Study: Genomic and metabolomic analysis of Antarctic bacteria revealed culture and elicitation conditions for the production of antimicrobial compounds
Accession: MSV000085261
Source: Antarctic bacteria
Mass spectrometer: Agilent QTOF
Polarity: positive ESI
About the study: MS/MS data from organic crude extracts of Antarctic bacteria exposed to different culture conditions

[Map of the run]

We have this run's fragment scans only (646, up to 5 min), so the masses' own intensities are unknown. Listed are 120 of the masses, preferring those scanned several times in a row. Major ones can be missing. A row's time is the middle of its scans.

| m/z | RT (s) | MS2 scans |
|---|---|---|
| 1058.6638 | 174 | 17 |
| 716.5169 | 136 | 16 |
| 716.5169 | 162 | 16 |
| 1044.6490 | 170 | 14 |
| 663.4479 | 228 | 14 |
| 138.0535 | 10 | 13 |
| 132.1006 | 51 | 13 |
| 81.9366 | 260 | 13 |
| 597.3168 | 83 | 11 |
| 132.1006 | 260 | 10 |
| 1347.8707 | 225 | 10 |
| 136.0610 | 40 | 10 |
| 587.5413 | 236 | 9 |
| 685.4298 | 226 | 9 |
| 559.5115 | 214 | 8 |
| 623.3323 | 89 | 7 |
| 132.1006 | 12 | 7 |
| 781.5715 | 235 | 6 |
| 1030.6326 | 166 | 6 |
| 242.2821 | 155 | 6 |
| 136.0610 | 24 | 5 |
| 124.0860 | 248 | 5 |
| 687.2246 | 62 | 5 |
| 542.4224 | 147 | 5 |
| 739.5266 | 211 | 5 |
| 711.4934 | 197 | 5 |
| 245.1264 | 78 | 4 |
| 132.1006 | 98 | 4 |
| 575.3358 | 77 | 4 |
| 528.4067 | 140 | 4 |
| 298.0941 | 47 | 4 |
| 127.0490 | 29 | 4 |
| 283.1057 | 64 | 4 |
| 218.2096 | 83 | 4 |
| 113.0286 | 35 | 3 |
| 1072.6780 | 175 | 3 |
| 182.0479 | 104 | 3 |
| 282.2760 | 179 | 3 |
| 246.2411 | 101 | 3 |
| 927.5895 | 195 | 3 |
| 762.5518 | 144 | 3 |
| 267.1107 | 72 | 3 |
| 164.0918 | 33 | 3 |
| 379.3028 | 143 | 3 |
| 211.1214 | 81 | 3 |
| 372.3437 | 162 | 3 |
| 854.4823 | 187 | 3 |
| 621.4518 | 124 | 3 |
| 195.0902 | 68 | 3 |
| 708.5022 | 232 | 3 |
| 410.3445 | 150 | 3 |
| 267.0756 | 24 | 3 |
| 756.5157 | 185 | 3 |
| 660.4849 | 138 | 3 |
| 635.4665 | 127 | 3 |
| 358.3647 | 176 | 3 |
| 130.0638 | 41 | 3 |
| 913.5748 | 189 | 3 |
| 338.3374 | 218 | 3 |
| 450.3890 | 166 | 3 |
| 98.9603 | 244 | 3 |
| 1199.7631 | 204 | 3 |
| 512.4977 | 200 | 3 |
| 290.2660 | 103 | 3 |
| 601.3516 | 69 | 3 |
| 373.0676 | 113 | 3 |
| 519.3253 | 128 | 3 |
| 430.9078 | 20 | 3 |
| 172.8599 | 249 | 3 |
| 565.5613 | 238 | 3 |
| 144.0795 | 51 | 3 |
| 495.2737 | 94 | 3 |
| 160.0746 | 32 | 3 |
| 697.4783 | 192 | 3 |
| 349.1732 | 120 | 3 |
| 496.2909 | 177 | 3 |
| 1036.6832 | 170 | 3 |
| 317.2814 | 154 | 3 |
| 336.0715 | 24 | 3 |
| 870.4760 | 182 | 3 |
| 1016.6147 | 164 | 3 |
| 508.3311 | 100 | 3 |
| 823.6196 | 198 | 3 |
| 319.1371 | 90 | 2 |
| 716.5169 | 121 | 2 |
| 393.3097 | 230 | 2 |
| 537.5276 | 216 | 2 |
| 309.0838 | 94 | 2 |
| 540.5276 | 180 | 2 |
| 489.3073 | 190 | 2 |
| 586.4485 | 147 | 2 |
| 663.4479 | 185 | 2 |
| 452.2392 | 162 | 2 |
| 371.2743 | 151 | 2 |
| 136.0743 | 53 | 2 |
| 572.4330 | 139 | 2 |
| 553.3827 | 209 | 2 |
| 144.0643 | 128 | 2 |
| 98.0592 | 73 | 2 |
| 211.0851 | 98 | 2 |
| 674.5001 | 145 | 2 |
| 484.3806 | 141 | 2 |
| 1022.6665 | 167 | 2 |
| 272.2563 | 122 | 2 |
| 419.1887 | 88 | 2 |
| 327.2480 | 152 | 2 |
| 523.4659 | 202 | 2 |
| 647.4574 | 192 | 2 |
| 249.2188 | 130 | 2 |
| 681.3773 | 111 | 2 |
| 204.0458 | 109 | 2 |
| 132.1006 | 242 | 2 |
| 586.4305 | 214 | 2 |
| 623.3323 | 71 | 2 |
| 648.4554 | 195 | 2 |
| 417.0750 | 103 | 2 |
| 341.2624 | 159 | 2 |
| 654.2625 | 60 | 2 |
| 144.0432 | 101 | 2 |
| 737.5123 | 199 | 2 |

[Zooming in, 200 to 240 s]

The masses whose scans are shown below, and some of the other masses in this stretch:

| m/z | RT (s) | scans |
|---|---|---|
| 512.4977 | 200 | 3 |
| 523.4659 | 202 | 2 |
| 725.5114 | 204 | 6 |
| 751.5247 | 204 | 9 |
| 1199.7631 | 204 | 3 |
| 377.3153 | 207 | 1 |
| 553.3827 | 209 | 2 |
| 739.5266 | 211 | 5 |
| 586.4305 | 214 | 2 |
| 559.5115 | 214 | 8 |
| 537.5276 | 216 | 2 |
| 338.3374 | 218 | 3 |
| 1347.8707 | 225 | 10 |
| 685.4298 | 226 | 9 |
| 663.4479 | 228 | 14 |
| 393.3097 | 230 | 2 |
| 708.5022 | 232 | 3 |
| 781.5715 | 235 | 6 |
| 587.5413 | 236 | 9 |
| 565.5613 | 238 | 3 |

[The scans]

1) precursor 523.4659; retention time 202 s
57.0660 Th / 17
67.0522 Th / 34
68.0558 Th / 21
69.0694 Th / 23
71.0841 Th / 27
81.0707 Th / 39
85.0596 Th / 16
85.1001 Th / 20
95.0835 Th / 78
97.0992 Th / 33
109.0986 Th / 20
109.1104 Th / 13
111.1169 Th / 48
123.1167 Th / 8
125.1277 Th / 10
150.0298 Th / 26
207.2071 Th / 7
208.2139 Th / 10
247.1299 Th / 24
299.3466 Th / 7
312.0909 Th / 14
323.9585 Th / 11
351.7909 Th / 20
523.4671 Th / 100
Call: Composition C33H63O4+; not identified further. This scan alone may not settle the call. Much of the strong signal is not assigned to this ion.

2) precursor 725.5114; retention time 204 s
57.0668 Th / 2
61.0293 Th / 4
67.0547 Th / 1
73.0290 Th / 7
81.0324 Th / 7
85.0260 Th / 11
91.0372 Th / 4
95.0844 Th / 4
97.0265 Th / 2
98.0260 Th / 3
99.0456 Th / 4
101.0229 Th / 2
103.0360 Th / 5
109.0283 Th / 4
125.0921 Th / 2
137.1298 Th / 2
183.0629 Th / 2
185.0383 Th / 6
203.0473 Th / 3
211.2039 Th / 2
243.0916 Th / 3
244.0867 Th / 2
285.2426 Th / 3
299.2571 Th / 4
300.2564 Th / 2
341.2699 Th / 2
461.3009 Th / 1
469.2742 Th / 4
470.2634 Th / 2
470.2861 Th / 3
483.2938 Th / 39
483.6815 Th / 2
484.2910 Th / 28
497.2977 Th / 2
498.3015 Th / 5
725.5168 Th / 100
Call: Small ions: 91.0372 C3H7O3+, 73.0290 C3H5O2+, 61.0293 C2H5O2+.

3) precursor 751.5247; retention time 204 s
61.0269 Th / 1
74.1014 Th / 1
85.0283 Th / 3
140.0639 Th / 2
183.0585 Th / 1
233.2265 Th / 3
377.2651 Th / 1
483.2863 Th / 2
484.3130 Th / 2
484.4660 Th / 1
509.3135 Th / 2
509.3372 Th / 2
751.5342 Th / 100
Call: Small ions: 85.0283 C4H5O2+, 61.0269 C2H5O2+.

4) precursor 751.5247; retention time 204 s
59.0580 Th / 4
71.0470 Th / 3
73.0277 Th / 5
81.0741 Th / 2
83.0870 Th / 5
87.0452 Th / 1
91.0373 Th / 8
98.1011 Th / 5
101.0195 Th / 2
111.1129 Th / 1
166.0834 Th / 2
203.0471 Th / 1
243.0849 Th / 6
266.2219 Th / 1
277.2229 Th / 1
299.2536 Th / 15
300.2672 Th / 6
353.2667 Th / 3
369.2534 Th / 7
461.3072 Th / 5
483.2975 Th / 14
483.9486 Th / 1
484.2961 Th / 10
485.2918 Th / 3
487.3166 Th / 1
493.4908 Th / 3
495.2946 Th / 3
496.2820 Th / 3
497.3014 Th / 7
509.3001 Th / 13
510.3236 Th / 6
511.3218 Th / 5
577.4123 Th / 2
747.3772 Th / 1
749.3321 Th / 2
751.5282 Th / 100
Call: Small ions: 91.0373 C3H7O3+, 87.0452 C4H7O2+, 73.0277 C3H5O2+.

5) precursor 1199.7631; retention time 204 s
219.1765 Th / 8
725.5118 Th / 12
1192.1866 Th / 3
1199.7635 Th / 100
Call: [M+Na]+ of C73H108O12; best candidate, uncertain: Antioxidant 1010, CC(C)(C)c1cc(CCC(=O)OCC(COC(=O)CCc2cc(C(C)(C)C)c(O)c(C(C)(C)C)c2)(COC(=O)CCc2cc(C(C)(C)C)c(O)c(C(C)(C)C)c2)COC(=O)CCc2cc(C(C)(C)C)c(O)c(C(C)(C)C)c2)cc(C(C)(C)C)c1O. (p = 0.63).
Chance of each structure for C73H108O12 [M+Na]+:
  Antioxidant 1010, CC(C)(C)c1cc(CCC(=O)OCC(COC(=O)CCc2cc(C(C)(C)C)c(O)c(C(C)(C)C)c2)(COC(=O)CCc2cc(C(C)(C)C)c(O)c(C(C)(C)C)c2)COC(=O)CCc2cc(C(C)(C)C)c(O)c(C(C)(C)C)c2)cc(C(C)(C)C)c1O 63%
  other 37%

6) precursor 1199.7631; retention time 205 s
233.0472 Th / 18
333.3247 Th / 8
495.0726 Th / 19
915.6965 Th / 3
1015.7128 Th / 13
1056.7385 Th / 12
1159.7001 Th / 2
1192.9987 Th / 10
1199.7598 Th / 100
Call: Likely Antioxidant 1010, CC(C)(C)c1cc(CCC(=O)OCC(COC(=O)CCc2cc(C(C)(C)C)c(O)c(C(C)(C)C)c2)(COC(=O)CCc2cc(C(C)(C)C)c(O)c(C(C)(C)C)c2)COC(=O)CCc2cc(C(C)(C)C)c(O)c(C(C)(C)C)c2)cc(C(C)(C)C)c1O (C73H108O12, [M+Na]+). (p = 0.83). Class: Carboxylic acids and derivatives. This scan alone may not settle the call.
Chance of each structure for C73H108O12 [M+Na]+:
  Antioxidant 1010, CC(C)(C)c1cc(CCC(=O)OCC(COC(=O)CCc2cc(C(C)(C)C)c(O)c(C(C)(C)C)c2)(COC(=O)CCc2cc(C(C)(C)C)c(O)c(C(C)(C)C)c2)COC(=O)CCc2cc(C(C)(C)C)c(O)c(C(C)(C)C)c2)cc(C(C)(C)C)c1O 83%
  other 17%

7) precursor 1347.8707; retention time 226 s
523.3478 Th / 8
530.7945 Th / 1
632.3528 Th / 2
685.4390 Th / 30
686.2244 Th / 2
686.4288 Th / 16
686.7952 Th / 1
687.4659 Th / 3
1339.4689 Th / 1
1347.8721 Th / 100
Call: Composition C84H126NaO8P2+; not identified further. This ion alone may not settle the call.

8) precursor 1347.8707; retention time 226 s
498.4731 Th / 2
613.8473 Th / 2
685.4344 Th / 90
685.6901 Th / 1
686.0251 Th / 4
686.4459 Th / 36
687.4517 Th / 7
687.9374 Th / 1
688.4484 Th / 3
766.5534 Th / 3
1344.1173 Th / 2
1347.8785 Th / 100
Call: Composition C84H126NaO8P2+; not identified further. This ion alone may not settle the call. Much of the strong signal is not assigned to this ion.

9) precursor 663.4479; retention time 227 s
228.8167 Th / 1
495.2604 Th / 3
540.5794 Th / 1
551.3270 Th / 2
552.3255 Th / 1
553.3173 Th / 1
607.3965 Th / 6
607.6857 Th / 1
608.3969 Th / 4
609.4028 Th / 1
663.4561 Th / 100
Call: Composition C42H64O4P+; not identified further. This scan alone may not settle the call.

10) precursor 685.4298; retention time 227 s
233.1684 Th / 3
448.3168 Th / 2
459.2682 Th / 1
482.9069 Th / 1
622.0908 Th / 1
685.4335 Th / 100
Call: Ion formula probably C42H63NaO4P+. This ion alone may not settle the call.

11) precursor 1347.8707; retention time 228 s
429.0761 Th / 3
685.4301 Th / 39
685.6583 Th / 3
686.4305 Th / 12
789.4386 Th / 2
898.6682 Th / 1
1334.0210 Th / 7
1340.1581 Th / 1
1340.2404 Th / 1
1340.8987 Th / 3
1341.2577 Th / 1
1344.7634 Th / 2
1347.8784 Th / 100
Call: Composition C84H126NaO8P2+; not identified further. This ion alone may not settle the call.

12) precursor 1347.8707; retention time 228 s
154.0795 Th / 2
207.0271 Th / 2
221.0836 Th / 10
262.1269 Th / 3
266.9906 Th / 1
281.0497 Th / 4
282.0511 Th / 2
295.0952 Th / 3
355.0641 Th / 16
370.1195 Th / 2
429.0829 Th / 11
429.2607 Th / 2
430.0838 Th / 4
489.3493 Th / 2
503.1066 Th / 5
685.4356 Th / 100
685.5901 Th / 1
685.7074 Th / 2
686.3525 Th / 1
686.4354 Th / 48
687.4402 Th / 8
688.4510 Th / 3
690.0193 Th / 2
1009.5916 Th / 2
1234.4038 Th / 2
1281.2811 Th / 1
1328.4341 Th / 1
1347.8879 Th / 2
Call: Composition C84H126NaO8P2+; not identified further. This ion alone may not settle the call. Much of the strong signal is not assigned to this ion.

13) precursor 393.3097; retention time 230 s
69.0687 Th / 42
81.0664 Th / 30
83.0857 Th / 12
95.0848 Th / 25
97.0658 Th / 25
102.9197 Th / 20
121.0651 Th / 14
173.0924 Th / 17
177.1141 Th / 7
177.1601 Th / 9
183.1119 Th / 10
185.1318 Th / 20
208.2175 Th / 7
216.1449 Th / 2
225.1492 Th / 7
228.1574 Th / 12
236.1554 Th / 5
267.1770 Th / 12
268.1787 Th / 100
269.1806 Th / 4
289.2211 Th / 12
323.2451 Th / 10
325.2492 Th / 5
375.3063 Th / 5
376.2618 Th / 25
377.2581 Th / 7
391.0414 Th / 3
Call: Ion formula probably C28H41O+. This scan alone may not settle the call. (p = 0.70).
Fragment ions:
  69.0687 = C5H9+
  83.0857 = C6H11+
  95.0848 = C7H11+
  97.0658 = C6H9O+
  121.0651 = C8H9O+
  185.1318 = C14H17+
  325.2492 = C23H33O+ (loss of C5H8)
  375.3063 = C28H39+ (loss of H2O)

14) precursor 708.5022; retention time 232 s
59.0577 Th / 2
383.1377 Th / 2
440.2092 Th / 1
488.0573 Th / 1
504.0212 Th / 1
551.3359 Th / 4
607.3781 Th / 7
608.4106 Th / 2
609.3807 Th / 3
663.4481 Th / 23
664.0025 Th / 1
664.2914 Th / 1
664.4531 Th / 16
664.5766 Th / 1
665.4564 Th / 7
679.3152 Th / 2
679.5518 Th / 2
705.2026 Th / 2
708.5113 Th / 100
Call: Neutral losses: C2H7N to 663.4481. Ranked ion formulas (unconfirmed): C40H70NO9+ 0.24.

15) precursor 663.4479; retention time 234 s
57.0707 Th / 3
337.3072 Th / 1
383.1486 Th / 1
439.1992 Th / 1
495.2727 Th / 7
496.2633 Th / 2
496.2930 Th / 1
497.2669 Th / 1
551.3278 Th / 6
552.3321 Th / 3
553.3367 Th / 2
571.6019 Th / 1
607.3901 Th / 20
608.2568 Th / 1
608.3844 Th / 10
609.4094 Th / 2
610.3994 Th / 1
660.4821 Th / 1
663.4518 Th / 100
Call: Likely Tris(2,4-di-tert-butylphenyl)phosphate, CC(C)(C)c1ccc(OP(=O)(Oc2ccc(C(C)(C)C)cc2C(C)(C)C)Oc2ccc(C(C)(C)C)cc2C(C)(C)C)c(C(C)(C)C)c1 (C42H63O4P, [M+H]+). (p = 0.87). Class: Organic phosphoric acids and derivatives.
Chance of each structure for C42H63O4P [M+H]+:
  Tris(2,4-di-tert-butylphenyl)phosphate, CC(C)(C)c1ccc(OP(=O)(Oc2ccc(C(C)(C)C)cc2C(C)(C)C)Oc2ccc(C(C)(C)C)cc2C(C)(C)C)c(C(C)(C)C)c1 87%
  other 13%
Fragment ions:
  57.0707 = C4H9+ from *C(C)(C)C
  439.1992 = C26H32O4P+
  551.3278 = C34H48O4P+
  553.3367 = C34H50O4P+
  607.3901 = C38H56O4P+ (loss of C4H8)
  609.4094 = C38H58O4P+ (loss of C4H6)
  663.4518 = C42H64O4P+ (precursor)

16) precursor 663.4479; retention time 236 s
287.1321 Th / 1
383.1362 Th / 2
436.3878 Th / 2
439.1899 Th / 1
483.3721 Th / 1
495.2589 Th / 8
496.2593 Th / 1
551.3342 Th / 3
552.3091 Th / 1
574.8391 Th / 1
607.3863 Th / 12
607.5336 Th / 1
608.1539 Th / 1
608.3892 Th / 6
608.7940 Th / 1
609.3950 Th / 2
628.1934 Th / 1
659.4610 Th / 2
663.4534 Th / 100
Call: Composition C42H64O4P+; not identified further. This scan alone may not settle the call.

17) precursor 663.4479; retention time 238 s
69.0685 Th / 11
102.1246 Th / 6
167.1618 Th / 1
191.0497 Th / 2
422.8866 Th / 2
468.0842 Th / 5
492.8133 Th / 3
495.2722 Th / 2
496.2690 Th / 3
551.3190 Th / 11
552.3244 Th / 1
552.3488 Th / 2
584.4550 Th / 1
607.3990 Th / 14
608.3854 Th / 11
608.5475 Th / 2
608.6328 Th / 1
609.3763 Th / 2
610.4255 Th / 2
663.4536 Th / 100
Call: C42H64O4P+; most likely C42H63O4P as [M+H]+. No structure assigned.

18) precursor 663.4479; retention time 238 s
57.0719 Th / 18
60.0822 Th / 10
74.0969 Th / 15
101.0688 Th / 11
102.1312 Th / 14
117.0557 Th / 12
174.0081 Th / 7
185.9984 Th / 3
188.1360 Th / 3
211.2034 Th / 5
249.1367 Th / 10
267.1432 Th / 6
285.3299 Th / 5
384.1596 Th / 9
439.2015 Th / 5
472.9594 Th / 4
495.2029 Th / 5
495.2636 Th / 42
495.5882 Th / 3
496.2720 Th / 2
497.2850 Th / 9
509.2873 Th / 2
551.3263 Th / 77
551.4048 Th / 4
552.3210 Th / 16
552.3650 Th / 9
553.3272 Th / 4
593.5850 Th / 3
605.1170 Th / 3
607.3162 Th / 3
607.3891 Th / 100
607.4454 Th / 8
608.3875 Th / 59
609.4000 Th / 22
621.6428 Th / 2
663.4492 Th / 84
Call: C42H64O4P+; most likely C42H63O4P as [M+H]+. No structure assigned. This scan alone may not settle the call. (p = 0.75).
Chance of each structure for C42H63O4P [M+H]+:
  Tris(2,4-di-tert-butylphenyl)phosphate, CC(C)(C)c1ccc(OP(=O)(Oc2ccc(C(C)(C)C)cc2C(C)(C)C)Oc2ccc(C(C)(C)C)cc2C(C)(C)C)c(C(C)(C)C)c1 19%
  tris(2,6-ditert-butylphenyl) phosphate, CC(C)(C)c1cccc(C(C)(C)C)c1OP(=O)(Oc1c(C(C)(C)C)cccc1C(C)(C)C)Oc1c(C(C)(C)C)cccc1C(C)(C)C 4%
  tris(2,3-ditert-butylphenyl) phosphate, CC(C)(C)c1cccc(OP(=O)(Oc2cccc(C(C)(C)C)c2C(C)(C)C)Oc2cccc(C(C)(C)C)c2C(C)(C)C)c1C(C)(C)C 3%
  tris(2,5-ditert-butylphenyl) phosphate, CC(C)(C)c1ccc(C(C)(C)C)c(OP(=O)(Oc2cc(C(C)(C)C)ccc2C(C)(C)C)Oc2cc(C(C)(C)C)ccc2C(C)(C)C)c1 3%
  other 71%
Fragment ions:
  211.2034 = C14H27O+
  439.2015 = C26H32O4P+
  495.2636 = C30H40O4P+
  497.2850 = C30H42O4P+
  551.3263 = C34H48O4P+
  607.3891 = C38H56O4P+ (loss of C4H8)
  609.4000 = C38H58O4P+ (loss of C4H6)
  663.4492 = C42H64O4P+ (precursor)

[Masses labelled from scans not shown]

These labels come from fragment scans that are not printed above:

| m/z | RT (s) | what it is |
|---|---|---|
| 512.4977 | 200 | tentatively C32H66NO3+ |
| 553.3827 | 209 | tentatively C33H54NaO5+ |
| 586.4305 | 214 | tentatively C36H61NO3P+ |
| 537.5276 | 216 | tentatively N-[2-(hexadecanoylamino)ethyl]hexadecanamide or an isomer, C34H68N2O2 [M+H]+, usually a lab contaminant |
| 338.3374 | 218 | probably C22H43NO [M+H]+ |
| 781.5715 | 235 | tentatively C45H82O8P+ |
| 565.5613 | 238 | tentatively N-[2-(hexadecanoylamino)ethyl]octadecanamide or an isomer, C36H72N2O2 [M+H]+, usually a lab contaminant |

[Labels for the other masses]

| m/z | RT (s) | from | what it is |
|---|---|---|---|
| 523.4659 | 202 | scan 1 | probably C33H63O4+ (the spectrum may be mixed) |
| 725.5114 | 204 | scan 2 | unassigned |
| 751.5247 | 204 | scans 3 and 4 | unassigned |
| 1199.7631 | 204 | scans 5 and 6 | likely Antioxidant 1010, C73H108O12 [M+Na]+, usually a lab contaminant |
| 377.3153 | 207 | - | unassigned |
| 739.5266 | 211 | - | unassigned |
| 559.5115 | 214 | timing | probably [M+Na]+ of the molecule that gives 537.5276 (tentatively N-[2-(hexadecanoylamino)ethyl]hexadecanamide or an isomer), usually a lab contaminant |
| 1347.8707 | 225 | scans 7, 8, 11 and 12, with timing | probably [2M+Na]+ of the molecule that gives 663.4479 (likely Tris(2,4-di-tert-butylphenyl)phosphate), usually a lab contaminant |
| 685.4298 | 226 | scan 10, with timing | probably [M+Na]+ of the molecule that gives 663.4479 (likely Tris(2,4-di-tert-butylphenyl)phosphate), usually a lab contaminant |
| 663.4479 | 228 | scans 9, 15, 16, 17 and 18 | likely Tris(2,4-di-tert-butylphenyl)phosphate, C42H63O4P [M+H]+, usually a lab contaminant |
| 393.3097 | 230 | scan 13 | tentatively C28H41O+ |
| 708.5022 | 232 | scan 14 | unassigned |
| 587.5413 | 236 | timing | probably [M+Na]+ of the molecule that gives 565.5613 (tentatively N-[2-(hexadecanoylamino)ethyl]octadecanamide or an isomer), usually a lab contaminant |

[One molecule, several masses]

- At 216 s, 2 masses probably come from one molecule, tentatively N-[2-(hexadecanoylamino)ethyl]hexadecanamide or an isomer (C34H68N2O2), usually a lab contaminant: 537.5276 [M+H]+ and 559.5115 [M+Na]+.
- At 228 s, 3 masses probably come from one molecule, likely Tris(2,4-di-tert-butylphenyl)phosphate (C42H63O4P), usually a lab contaminant: 663.4479 [M+H]+, 685.4298 [M+Na]+ and 1347.8707 [2M+Na]+.
- At 238 s, 2 masses probably come from one molecule, tentatively N-[2-(hexadecanoylamino)ethyl]octadecanamide or an isomer (C36H72N2O2), usually a lab contaminant: 565.5613 [M+H]+ and 587.5413 [M+Na]+.